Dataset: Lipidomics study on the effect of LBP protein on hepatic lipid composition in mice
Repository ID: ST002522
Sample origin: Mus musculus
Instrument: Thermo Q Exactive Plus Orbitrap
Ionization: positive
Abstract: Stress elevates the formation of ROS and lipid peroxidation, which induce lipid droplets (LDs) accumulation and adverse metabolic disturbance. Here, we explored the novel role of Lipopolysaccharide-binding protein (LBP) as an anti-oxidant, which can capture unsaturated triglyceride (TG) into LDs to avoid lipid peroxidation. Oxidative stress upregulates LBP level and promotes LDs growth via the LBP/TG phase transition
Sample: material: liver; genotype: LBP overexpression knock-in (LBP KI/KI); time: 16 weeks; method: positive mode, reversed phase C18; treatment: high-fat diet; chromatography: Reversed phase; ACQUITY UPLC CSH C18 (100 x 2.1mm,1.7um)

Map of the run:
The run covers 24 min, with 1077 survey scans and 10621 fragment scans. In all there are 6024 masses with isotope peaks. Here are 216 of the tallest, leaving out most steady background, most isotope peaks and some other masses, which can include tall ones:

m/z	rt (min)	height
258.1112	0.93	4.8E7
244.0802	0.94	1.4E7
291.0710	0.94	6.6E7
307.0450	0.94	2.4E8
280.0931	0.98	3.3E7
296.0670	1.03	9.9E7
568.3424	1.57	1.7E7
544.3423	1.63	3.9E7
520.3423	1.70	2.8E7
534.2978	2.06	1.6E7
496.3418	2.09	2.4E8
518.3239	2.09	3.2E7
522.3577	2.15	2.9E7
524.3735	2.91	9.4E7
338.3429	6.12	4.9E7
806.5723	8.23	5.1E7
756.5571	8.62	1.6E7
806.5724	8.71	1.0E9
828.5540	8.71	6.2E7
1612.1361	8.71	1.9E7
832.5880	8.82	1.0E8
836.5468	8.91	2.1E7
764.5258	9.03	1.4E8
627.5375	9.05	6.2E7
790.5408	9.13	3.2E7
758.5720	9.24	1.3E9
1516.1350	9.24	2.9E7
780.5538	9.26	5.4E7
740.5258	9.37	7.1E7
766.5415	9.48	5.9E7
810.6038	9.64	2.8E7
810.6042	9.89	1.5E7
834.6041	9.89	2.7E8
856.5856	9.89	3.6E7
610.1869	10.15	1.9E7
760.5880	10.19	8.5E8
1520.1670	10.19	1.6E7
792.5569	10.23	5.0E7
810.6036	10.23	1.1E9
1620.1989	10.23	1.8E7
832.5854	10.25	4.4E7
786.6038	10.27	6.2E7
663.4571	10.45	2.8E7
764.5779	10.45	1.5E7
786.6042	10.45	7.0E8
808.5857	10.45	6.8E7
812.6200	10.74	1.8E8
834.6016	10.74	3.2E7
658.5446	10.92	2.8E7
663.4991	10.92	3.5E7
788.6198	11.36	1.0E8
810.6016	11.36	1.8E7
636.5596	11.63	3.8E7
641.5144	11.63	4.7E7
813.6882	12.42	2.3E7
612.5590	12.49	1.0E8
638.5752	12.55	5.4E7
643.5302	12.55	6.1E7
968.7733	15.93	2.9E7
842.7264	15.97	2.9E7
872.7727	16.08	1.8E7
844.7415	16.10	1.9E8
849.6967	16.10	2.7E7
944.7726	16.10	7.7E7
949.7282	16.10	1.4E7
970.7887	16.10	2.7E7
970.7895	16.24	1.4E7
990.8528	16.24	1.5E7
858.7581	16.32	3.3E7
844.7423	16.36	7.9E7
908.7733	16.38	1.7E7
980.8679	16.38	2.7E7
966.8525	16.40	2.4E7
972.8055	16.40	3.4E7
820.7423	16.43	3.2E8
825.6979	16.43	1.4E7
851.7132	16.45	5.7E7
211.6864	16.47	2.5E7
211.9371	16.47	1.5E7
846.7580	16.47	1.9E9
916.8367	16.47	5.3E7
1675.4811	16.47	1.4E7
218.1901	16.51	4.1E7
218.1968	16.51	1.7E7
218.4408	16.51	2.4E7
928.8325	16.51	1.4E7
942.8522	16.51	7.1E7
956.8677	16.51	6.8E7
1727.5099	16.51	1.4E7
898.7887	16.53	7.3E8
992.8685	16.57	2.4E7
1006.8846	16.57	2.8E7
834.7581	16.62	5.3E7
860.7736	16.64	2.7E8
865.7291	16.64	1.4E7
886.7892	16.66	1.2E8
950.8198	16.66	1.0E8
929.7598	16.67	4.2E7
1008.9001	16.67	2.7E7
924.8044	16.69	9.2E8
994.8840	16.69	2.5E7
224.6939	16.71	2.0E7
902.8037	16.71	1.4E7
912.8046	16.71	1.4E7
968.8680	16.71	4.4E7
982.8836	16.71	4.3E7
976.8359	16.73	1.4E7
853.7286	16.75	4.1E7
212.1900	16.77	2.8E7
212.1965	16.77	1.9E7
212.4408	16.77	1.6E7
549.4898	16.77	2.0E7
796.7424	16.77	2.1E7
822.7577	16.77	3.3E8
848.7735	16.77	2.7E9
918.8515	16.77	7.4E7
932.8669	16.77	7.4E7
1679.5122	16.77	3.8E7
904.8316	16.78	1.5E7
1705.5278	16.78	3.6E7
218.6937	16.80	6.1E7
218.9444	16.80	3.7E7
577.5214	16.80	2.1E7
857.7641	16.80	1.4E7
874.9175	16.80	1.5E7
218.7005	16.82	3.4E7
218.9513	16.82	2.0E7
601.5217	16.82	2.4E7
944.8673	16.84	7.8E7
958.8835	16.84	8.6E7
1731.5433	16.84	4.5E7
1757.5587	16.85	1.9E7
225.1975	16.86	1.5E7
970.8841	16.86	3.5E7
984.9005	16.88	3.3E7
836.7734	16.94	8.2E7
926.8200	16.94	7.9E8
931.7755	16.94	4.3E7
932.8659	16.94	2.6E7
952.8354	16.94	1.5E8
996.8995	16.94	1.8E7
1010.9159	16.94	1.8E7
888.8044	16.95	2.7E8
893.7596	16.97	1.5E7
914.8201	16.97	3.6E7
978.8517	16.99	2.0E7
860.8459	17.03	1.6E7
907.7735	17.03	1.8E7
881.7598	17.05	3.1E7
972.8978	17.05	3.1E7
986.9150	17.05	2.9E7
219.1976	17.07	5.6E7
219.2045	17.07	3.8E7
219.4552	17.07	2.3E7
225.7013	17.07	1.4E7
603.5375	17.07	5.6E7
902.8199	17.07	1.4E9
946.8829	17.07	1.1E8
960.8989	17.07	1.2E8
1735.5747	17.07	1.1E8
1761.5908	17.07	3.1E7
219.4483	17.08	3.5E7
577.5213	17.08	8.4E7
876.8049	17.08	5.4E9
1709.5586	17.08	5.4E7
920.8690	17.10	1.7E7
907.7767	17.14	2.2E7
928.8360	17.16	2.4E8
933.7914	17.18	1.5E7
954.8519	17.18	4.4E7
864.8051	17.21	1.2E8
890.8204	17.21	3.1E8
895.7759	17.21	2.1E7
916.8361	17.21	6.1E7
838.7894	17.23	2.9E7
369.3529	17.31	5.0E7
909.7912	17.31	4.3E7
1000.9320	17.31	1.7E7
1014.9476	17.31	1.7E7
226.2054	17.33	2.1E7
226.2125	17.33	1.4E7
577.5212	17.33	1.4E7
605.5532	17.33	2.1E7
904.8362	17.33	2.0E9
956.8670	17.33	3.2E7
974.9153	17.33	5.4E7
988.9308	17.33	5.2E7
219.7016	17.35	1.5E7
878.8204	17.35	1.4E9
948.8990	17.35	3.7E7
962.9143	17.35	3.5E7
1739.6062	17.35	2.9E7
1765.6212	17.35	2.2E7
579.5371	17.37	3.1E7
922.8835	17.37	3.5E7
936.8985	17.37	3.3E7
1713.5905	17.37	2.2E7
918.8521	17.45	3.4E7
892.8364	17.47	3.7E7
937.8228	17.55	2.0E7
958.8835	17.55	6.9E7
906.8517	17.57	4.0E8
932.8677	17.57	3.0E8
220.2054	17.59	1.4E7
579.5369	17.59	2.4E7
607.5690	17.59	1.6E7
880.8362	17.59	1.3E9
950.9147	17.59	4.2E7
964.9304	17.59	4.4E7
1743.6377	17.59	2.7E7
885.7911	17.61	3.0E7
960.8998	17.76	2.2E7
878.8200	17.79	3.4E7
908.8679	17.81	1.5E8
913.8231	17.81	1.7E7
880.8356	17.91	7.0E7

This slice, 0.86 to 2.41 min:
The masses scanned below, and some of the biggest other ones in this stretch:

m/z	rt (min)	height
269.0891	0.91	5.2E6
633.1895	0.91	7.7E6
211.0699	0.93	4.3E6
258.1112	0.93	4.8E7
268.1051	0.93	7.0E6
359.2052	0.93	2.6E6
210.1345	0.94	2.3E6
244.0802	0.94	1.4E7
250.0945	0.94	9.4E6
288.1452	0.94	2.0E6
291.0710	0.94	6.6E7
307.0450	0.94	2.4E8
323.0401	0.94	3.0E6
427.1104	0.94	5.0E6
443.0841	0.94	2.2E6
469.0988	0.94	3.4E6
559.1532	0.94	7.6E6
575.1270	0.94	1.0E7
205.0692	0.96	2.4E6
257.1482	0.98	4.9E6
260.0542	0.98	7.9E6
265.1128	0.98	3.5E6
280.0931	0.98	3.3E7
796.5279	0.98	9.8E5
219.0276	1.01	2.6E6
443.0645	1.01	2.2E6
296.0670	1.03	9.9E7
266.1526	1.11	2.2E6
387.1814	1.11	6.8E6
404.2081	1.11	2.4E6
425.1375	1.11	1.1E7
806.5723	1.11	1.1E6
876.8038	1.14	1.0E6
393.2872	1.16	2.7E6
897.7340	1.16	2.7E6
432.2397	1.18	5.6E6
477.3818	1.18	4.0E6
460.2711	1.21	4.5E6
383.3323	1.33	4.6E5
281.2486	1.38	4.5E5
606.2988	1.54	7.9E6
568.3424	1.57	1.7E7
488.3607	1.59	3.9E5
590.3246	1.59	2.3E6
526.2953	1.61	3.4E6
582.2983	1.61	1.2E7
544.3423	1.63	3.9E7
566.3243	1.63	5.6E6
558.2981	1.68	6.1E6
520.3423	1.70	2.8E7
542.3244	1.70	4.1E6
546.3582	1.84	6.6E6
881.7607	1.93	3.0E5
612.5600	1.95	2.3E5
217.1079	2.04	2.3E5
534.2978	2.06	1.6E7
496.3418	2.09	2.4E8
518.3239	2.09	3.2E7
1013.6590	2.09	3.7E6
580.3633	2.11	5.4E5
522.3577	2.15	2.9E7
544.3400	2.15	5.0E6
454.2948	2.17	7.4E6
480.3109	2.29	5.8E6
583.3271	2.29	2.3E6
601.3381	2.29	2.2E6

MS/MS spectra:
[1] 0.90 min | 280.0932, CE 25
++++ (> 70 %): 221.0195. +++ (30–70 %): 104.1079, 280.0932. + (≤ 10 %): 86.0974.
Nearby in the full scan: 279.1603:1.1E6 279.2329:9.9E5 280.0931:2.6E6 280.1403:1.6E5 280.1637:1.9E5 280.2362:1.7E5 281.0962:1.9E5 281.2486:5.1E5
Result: Glycero-3-phosphocholine, C[N+](C)(C)CCOP(=O)([O-])OCC(O)CO; C8H20NO6P, [M+Na]+. No standard was run. Class: Glycerophospholipids.
Possible structures for C8H20NO6P [M+Na]+ (probability): Glycero-3-phosphocholine, C[N+](C)(C)CCOP(=O)([O-])OCC(O)CO (0.98); other (0.02)
Peaks: m/z 280.0932 C8H20NNaO6P+ (precursor); m/z 221.0195 C5H11NaO6P+ from *CCOP(=O)([O-])OCC(O)CO; m/z 104.1079 C5H14NO+ choline; m/z 86.0974 C5H12N+

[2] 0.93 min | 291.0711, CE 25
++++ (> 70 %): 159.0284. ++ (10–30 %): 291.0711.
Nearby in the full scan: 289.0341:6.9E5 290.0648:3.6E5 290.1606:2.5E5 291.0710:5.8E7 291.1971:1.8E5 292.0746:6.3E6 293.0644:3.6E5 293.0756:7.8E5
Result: Likely Inosine, O=c1nc[nH]c2c1ncn2C1OC(CO)C(O)C1O (C10H12N4O5, [M+Na]+). Class: Purine nucleosides. Another ion of the same compound would help confirm this.
Peaks: m/z 291.0711 C10H12N4NaO5+ (precursor); m/z 159.0284 C5H4N4NaO+

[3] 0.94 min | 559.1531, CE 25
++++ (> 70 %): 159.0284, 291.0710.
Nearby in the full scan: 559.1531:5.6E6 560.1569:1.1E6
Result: Comes out with scan 2, and the two masses fit one molecule, C10H12N4O5, as [M+Na]+ there and [2M+Na]+ here. So this ion is probably C20H24N8NaO10+.

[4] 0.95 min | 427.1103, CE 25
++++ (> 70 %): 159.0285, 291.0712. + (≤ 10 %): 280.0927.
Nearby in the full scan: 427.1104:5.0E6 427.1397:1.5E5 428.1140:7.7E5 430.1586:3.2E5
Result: No confident match or formula.

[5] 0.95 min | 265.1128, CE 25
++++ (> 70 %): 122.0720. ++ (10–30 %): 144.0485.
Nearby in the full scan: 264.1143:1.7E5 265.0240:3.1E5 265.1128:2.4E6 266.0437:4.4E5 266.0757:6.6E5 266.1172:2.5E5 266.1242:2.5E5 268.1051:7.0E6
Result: Ion formula C12H17N4OS+; adduct and structure open.
Peaks: m/z 144.0485 C6H10NOS+; m/z 122.0720 C6H8N3+

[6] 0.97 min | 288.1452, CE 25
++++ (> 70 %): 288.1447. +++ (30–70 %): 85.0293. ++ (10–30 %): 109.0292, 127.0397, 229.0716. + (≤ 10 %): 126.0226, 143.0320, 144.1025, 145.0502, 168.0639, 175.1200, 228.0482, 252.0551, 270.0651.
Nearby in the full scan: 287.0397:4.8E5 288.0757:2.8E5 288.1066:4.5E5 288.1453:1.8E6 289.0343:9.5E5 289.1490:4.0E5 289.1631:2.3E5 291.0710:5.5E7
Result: Mass differences fit C3H9N to 229.0716. Fragments with one fitting formula: 127.0397 C6H7O3+, 109.0292 C6H5O2+, 85.0293 C4H5O2+.

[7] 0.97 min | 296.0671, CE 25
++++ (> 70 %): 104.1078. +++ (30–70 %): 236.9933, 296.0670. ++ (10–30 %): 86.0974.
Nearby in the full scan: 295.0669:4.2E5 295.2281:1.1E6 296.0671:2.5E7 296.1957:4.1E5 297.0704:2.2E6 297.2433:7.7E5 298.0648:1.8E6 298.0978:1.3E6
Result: Glycero-3-phosphocholine, C[N+](C)(C)CCOP(=O)([O-])OCC(O)CO; C8H20NO6P, [M+K]+. No standard was run. Class: Glycerophospholipids.
Possible structures for C8H20NO6P [M+K]+ (probability): Glycero-3-phosphocholine, C[N+](C)(C)CCOP(=O)([O-])OCC(O)CO (0.95); other (0.05)
Peaks: m/z 296.0670 C8H20KNO6P+ (precursor); m/z 104.1078 C5H14NO+ choline; m/z 86.0974 C5H12N+

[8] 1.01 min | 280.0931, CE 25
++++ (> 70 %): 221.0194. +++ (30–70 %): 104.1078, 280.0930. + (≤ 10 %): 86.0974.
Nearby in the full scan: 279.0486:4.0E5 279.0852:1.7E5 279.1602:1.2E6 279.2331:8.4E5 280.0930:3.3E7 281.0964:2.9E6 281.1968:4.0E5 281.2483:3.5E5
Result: Appears at about the same time as scan 7, and the two masses fit one molecule, C8H20NO6P, as [M+K]+ there and [M+Na]+ here. Glycero-3-phosphocholine, C[N+](C)(C)CCOP(=O)([O-])OCC(O)CO; C8H20NO6P, [M+Na]+. No standard was run.
Possible structures for C8H20NO6P [M+Na]+ (probability): Glycero-3-phosphocholine, C[N+](C)(C)CCOP(=O)([O-])OCC(O)CO (0.98); other (0.02)
Peaks: m/z 280.0930 C8H20NNaO6P+ (precursor); m/z 221.0194 C5H11NaO6P+ from *CCOP(=O)([O-])OCC(O)CO; m/z 104.1078 C5H14NO+ choline; m/z 86.0974 C5H12N+

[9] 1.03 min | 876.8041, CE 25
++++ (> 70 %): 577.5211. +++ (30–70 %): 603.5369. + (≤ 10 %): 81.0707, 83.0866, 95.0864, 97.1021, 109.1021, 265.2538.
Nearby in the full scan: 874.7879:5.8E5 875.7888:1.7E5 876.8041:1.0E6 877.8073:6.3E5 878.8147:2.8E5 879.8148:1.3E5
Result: [M+NH4]+ of TG 52:2, C55H102O6 (rule-based lipid annotation).
Peaks: m/z 265.2538 C18H33O+; m/z 109.1021 C8H13+; m/z 97.1021 C7H13+; m/z 95.0864 C7H11+; m/z 83.0866 C6H11+; m/z 81.0707 C6H9+

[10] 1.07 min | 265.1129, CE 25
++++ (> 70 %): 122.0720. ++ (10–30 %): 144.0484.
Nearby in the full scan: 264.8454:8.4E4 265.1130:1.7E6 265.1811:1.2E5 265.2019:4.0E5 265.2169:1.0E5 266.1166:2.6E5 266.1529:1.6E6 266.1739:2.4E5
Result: Ion formula C12H17N4OS+; adduct and structure open. Class: Diazines.
Peaks: m/z 144.0484 C6H10NOS+; m/z 122.0720 C6H8N3+

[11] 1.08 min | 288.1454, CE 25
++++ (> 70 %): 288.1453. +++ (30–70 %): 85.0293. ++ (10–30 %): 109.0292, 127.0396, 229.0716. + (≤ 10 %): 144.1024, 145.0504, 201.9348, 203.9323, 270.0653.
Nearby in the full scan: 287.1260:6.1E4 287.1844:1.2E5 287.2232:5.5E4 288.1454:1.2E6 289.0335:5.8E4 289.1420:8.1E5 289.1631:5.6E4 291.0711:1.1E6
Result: Ion formula C13H22NO6+; adduct and structure open.
Peaks: m/z 288.1453 C13H22NO6+ (precursor); m/z 229.0716 C10H13O6+ (loss of C3H9N); m/z 145.0504 C6H9O4+; m/z 144.1024 C7H14NO2+; m/z 127.0396 C6H7O3+; m/z 109.0292 C6H5O2+; m/z 85.0293 C4H5O2+

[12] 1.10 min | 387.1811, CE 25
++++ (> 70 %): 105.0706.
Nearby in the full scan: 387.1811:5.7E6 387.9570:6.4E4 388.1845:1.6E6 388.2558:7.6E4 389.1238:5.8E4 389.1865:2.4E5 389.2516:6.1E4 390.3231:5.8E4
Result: Tentatively Cc1ccc(C2OC3COC(c4ccc(C)cc4)OC3C(C(O)CO)O2)cc1 (C22H26O6, [M+H]+).
Possible structures for C22H26O6 [M+H]+ (probability): Cc1ccc(C2OC3COC(c4ccc(C)cc4)OC3C(C(O)CO)O2)cc1 (0.59); other (0.41)
Peaks: m/z 105.0706 C8H9+

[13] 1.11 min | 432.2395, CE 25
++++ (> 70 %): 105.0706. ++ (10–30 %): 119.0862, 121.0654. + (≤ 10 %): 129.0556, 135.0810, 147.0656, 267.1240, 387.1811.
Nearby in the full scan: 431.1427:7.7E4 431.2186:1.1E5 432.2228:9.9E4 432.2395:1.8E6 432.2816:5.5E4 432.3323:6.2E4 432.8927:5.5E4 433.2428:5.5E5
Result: Likely formula C24H30O6 ([M+NH4]+, ion C24H34NO6+).
Peaks: m/z 267.1240 C14H19O5+; m/z 147.0656 C6H11O4+; m/z 135.0810 C9H11O+; m/z 129.0556 C6H9O3+; m/z 121.0654 C8H9O+; m/z 119.0862 C9H11+; m/z 105.0706 C8H9+

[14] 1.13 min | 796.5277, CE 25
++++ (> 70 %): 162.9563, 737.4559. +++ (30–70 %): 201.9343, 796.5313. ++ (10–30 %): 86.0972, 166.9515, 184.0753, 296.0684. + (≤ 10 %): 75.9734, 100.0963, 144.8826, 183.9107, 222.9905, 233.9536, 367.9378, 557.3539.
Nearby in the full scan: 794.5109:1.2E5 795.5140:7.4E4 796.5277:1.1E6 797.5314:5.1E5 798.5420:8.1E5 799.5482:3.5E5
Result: Tentative composition C42H80KNO8P+.
Peaks: m/z 796.5313 C42H80KNO8P+ (precursor); m/z 737.4559 C39H71KO8P+ (loss of C3H9N); m/z 296.0684 C8H20KNO6P+; m/z 166.9515 CH5KO5P+; m/z 162.9563 C2H5KO4P+; m/z 86.0972 C5H12N+

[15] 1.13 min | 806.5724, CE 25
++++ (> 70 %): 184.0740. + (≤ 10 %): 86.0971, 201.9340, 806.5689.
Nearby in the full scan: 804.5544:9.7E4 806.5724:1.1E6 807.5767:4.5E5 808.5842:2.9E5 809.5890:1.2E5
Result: phosphatidylcholine; PC 38:6; C46H80NO8P; [M+H]+. Sum composition; the individual chains are not resolved.
Peaks: m/z 806.5689 C46H81NO8P+ (precursor); m/z 184.0740 C5H15NO4P+; m/z 86.0971 C5H12N+

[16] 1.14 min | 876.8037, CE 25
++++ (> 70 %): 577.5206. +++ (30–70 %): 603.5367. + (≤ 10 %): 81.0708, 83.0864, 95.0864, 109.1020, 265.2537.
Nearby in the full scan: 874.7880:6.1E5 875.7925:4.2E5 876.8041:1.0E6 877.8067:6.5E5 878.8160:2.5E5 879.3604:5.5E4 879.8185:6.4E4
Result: [M+NH4]+ of TG 52:2, C55H102O6 (rule-based lipid annotation).
Peaks: m/z 109.1020 C8H13+; m/z 95.0864 C7H11+; m/z 83.0864 C6H11+; m/z 81.0708 C6H9+

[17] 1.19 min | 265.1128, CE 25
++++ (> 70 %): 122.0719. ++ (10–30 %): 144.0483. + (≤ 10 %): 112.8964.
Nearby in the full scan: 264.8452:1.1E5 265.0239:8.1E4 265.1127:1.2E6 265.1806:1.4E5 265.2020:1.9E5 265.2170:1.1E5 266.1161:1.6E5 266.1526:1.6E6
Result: Ion formula C12H17N4OS+; adduct and structure open. Class: Diazines.
Peaks: m/z 144.0483 C6H10NOS+; m/z 122.0719 C6H8N3+

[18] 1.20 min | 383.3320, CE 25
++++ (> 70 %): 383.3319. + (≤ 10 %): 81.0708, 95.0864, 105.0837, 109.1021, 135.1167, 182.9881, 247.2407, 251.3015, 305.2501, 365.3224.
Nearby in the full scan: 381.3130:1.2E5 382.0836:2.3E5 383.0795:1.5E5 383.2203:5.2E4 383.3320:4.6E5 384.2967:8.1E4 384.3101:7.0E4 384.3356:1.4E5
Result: Ion formula C27H43O+; adduct and structure open.
Possible structures (probability): 3,5-cholestadien-7-one, CC(C)CCCC(C)C1CCC2C3C(=O)C=C4C=CCCC4(C)C3CCC12C as [M+H]+ (0.28); 7-Oxocholesterol, CC(C)CCCC(C)C1CCC2C3C(=O)C=C4CC(O)CCC4(C)C3CCC12C as [M+H-H2O]+ (0.13); CC(C)CCCC(C)C1CCC2C3C(C=O)=C4C=CCCC4(C)C3CCC12C as [M+H]+ (0.07); CC1=C(C#CC2=CCCC3(C)C2CCC3C(C)CCCC(C)C)CC(O)CC1 as [M+H]+ (0.05); CC(C)CCCC(C)C1CCC2C3CC(=O)C4=CC=CCC4(C)C3CCC12C as [M+H]+ (0.03); other (0.44)
Peaks: m/z 383.3319 C27H43O+ (precursor); m/z 365.3224 C27H41+ (loss of H2O); m/z 109.1021 C8H13+; m/z 95.0864 C7H11+; m/z 81.0708 C6H9+

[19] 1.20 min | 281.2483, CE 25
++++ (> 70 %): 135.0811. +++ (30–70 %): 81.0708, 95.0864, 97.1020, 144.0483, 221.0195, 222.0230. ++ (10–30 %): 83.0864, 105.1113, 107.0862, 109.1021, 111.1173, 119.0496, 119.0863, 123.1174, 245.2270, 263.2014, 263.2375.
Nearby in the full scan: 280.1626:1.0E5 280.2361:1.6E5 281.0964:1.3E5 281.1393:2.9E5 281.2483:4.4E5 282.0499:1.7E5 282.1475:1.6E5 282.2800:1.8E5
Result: Ion formula C18H33O2+; adduct and structure open.
Peaks: m/z 135.0811 C9H11O+; m/z 123.1174 C9H15+; m/z 119.0863 C9H11+; m/z 111.1173 C8H15+; m/z 109.1021 C8H13+; m/z 107.0862 C8H11+; m/z 97.1020 C7H13+; m/z 95.0864 C7H11+; m/z 83.0864 C6H11+; m/z 81.0708 C6H9+

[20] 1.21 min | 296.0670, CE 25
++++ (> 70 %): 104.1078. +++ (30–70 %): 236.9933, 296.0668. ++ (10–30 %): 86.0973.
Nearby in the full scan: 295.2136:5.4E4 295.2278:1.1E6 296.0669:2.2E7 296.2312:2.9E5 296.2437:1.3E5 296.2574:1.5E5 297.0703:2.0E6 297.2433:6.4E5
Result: Glycero-3-phosphocholine, C[N+](C)(C)CCOP(=O)([O-])OCC(O)CO; C8H20NO6P, [M+K]+. No standard was run.
Possible structures for C8H20NO6P [M+K]+ (probability): Glycero-3-phosphocholine, C[N+](C)(C)CCOP(=O)([O-])OCC(O)CO (0.95); other (0.05)
Peaks: m/z 296.0668 C8H20KNO6P+ (precursor); m/z 104.1078 C5H14NO+ choline; m/z 86.0973 C5H12N+

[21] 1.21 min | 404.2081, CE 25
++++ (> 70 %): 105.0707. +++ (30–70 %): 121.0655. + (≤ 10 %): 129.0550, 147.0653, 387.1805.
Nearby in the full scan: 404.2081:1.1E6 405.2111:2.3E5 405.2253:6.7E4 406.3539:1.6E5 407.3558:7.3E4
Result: Comes out with scan 12, and the two masses fit one molecule, C22H26O6, as [M+H]+ there and [M+NH4]+ here. That would make the ion C22H30NO6+.
Possible structures for C22H26O6 [M+NH4]+ (probability): Cc1ccc(C2OC3COC(c4ccc(C)cc4)OC3C(C(O)CO)O2)cc1 (0.47); Cc1ccc(C2OCC(C(O)C(O)C3COC(c4ccc(C)cc4)O3)O2)cc1 (0.09); Cc1ccccc1C1OC2COC(c3ccccc3C)OC2C(C(O)CO)O1 (0.04); Cc1ccc(C2OCC(C3OC(c4ccc(C)cc4)OC3C(O)CO)O2)cc1 (0.03); other (0.37)
Peaks: m/z 129.0550 C6H9O3+; m/z 121.0655 C8H9O+; m/z 105.0707 C8H9+

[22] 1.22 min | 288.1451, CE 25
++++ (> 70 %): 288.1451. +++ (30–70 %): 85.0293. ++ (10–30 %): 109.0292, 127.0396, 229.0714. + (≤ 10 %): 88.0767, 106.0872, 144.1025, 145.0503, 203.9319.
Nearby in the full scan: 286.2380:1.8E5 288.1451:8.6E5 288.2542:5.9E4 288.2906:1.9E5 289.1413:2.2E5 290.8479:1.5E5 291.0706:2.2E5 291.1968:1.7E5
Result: Ion formula C13H22NO6+; adduct and structure open.
Peaks: m/z 288.1451 C13H22NO6+ (precursor); m/z 145.0503 C6H9O4+; m/z 144.1025 C7H14NO2+; m/z 127.0396 C6H7O3+; m/z 109.0292 C6H5O2+; m/z 106.0872 C4H12NO2+; m/z 88.0767 C4H10NO+; m/z 85.0293 C4H5O2+

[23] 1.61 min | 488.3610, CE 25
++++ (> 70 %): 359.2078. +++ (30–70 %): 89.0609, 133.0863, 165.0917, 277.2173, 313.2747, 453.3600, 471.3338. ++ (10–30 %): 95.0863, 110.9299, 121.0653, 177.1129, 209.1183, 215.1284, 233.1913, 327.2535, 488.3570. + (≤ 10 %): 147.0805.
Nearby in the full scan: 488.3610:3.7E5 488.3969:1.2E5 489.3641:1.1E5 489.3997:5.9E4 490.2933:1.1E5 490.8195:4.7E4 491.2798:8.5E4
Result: Ion formula C26H50NO7+; adduct and structure open. Class: Benzene and substituted derivatives.
Peaks: m/z 488.3570 C26H50NO7+ (precursor); m/z 471.3338 C26H47O7+ (loss of NH3); m/z 233.1913 C16H25O+; m/z 209.1183 C12H17O3+; m/z 165.0917 C10H13O2+; m/z 121.0653 C8H9O+; m/z 95.0863 C7H11+

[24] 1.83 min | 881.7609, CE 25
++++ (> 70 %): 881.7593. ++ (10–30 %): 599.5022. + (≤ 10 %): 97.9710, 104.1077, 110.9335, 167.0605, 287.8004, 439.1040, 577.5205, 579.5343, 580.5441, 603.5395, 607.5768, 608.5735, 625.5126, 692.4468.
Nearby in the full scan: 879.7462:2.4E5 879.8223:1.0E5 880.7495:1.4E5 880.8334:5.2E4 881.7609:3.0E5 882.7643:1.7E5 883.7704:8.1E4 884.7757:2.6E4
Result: Tentative composition C55H102NaO6+. The call may need more than this one scan.

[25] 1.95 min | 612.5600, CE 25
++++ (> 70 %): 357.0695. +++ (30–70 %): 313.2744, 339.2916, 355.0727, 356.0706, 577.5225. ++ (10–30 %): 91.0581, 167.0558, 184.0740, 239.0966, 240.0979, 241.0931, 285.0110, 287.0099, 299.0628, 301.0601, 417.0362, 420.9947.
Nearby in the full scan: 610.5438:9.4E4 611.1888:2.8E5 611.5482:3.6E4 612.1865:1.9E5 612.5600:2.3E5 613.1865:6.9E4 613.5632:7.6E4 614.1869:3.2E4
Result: Ion formula C37H74NO5+; adduct and structure open. Some main peaks are unassigned, so the spectrum may be mixed.

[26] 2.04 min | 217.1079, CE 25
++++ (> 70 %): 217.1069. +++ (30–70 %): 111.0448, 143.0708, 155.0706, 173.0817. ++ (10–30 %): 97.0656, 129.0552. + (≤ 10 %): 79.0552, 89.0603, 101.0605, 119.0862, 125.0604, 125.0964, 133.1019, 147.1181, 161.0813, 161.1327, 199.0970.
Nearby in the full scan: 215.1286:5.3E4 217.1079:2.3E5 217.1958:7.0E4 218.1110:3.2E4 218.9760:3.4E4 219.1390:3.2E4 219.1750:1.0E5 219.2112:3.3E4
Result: Mass differences fit H2O to 199.0970. Fragments with one fitting formula: 147.1181 C11H15+, 111.0448 C6H7O2+, 101.0605 C5H9O2+, 97.0656 C6H9O+, 89.0603 C4H9O2+, 79.0552 C6H7+.

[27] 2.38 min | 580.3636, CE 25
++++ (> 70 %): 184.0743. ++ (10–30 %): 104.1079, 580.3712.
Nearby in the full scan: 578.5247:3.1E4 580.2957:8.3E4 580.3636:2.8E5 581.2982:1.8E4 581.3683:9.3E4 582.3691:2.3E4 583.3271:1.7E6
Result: Likely formula C28H54NO9P ([M+H]+, ion C28H55NO9P+).
Peaks: m/z 580.3712 C28H55NO9P+ (precursor); m/z 184.0743 C5H15NO4P+; m/z 104.1079 C5H14NO+

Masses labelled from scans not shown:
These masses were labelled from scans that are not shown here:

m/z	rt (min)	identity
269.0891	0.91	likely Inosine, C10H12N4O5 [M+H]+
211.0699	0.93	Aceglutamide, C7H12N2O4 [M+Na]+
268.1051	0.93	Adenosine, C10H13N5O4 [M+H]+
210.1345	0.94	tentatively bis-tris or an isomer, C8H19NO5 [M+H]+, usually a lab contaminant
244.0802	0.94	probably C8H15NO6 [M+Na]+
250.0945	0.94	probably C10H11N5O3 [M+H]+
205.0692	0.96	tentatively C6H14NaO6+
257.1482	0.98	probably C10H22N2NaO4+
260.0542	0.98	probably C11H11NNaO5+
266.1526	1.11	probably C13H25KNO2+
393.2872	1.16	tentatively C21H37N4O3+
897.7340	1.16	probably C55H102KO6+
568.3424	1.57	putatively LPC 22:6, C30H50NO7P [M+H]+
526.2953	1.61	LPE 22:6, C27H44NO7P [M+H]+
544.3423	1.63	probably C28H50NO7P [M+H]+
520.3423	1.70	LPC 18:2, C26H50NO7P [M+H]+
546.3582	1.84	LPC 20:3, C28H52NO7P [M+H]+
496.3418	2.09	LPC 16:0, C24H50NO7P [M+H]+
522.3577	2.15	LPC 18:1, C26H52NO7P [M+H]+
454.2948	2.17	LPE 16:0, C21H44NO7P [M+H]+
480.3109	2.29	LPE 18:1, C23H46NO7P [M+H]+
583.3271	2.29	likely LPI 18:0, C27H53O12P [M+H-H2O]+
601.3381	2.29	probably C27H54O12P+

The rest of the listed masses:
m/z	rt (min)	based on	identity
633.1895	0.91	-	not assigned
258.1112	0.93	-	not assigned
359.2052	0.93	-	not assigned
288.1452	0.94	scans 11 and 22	C13H22NO6+
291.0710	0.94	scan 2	likely Inosine, C10H12N4O5 [M+Na]+
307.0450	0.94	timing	probably [M+K]+ of the molecule that gives 291.0710 (likely Inosine)
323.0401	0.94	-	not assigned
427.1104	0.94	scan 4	not assigned
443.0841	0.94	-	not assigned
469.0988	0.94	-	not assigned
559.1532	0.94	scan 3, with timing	probably [2M+Na]+ of the molecule that gives 291.0710 (likely Inosine)
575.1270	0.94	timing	probably [2M+K]+ of the molecule that gives 291.0710 (likely Inosine)
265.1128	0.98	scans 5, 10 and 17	C12H17N4OS+
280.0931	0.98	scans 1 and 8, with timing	probably [M+Na]+ of the molecule that gives 296.0670 (Glycero-3-phosphocholine)
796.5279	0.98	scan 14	tentatively C42H80KNO8P+
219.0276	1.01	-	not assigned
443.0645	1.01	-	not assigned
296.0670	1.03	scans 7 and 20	Glycero-3-phosphocholine, C8H20NO6P [M+K]+
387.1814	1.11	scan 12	tentatively Cc1ccc(C2OC3COC(c4ccc(C)cc4)OC3C(C(O)CO)O2)cc1, C22H26O6 [M+H]+
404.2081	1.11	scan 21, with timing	probably [M+NH4]+ of the molecule that gives 387.1814 (C22H26O6)
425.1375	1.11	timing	probably [M+K]+ of the molecule that gives 387.1814 (C22H26O6)
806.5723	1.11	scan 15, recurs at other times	PC 38:6, C46H80NO8P [M+H]+ (perhaps background, or a peak's tail)
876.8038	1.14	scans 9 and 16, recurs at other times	TG 52:2, C55H102O6 [M+NH4]+ (perhaps background, or a peak's tail)
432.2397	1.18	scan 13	probably C24H30O6 [M+NH4]+
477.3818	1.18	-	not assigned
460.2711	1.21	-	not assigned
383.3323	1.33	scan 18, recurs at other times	C27H43O+ (perhaps background, or a peak's tail)
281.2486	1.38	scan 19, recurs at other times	C18H33O2+ (perhaps background, or a peak's tail)
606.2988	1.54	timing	probably [M+K]+ of the molecule that gives 568.3424 (putatively LPC 22:6)
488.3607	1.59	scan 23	C26H50NO7+
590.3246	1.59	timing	probably [M+Na]+ of the molecule that gives 568.3424 (putatively LPC 22:6)
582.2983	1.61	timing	probably [M+K]+ of the molecule that gives 544.3423 (C28H50NO7P)
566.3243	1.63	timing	probably [M+Na]+ of the molecule that gives 544.3423 (C28H50NO7P)
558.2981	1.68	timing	probably [M+K]+ of the molecule that gives 520.3423 (LPC 18:2)
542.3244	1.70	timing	probably [M+Na]+ of the molecule that gives 520.3423 (LPC 18:2)
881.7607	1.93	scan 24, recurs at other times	tentatively C55H102NaO6+ (perhaps background, or a peak's tail)
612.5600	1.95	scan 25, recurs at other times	probably C37H74NO5+ (the spectrum may be mixed) (perhaps background, or a peak's tail)
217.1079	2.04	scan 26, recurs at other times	not assigned (perhaps background, or a peak's tail)
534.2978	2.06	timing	probably [M+K]+ of the molecule that gives 496.3418 (LPC 16:0)
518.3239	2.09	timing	probably [M+Na]+ of the molecule that gives 496.3418 (LPC 16:0)
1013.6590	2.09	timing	probably [2M+Na]+ of the molecule that gives 496.3418 (LPC 16:0)
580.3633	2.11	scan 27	probably C28H54NO9P [M+H]+
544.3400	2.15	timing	probably [M+Na]+ of the molecule that gives 522.3577 (LPC 18:1)

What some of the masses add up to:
- At 0.94 min, 4 masses probably come from one molecule, likely Inosine (C10H12N4O5): 291.0710 [M+Na]+, 307.0450 [M+K]+, 559.1532 [2M+Na]+ and 575.1270 [2M+K]+.
- At 1.03 min, 2 masses probably come from one molecule, Glycero-3-phosphocholine (C8H20NO6P): 296.0670 [M+K]+ and 280.0931 [M+Na]+.
- At 1.11 min, 3 masses probably come from one molecule, tentatively Cc1ccc(C2OC3COC(c4ccc(C)cc4)OC3C(C(O)CO)O2)cc1 (C22H26O6): 387.1814 [M+H]+, 404.2081 [M+NH4]+ and 425.1375 [M+K]+.
- At 1.57 min, 3 masses probably come from one molecule, putatively LPC 22:6 (C30H50NO7P): 568.3424 [M+H]+, 590.3246 [M+Na]+ and 606.2988 [M+K]+.
- At 1.63 min, 3 masses probably come from one molecule, C28H50NO7P: 544.3423 [M+H]+, 566.3243 [M+Na]+ and 582.2983 [M+K]+.
- At 1.70 min, 3 masses probably come from one molecule, LPC 18:2 (C26H50NO7P): 520.3423 [M+H]+, 542.3244 [M+Na]+ and 558.2981 [M+K]+.
- At 2.09 min, 4 masses probably come from one molecule, LPC 16:0 (C24H50NO7P): 496.3418 [M+H]+, 518.3239 [M+Na]+, 534.2978 [M+K]+ and 1013.6590 [2M+Na]+.
- At 2.15 min, 2 masses probably come from one molecule, LPC 18:1 (C26H52NO7P): 522.3577 [M+H]+ and 544.3400 [M+Na]+.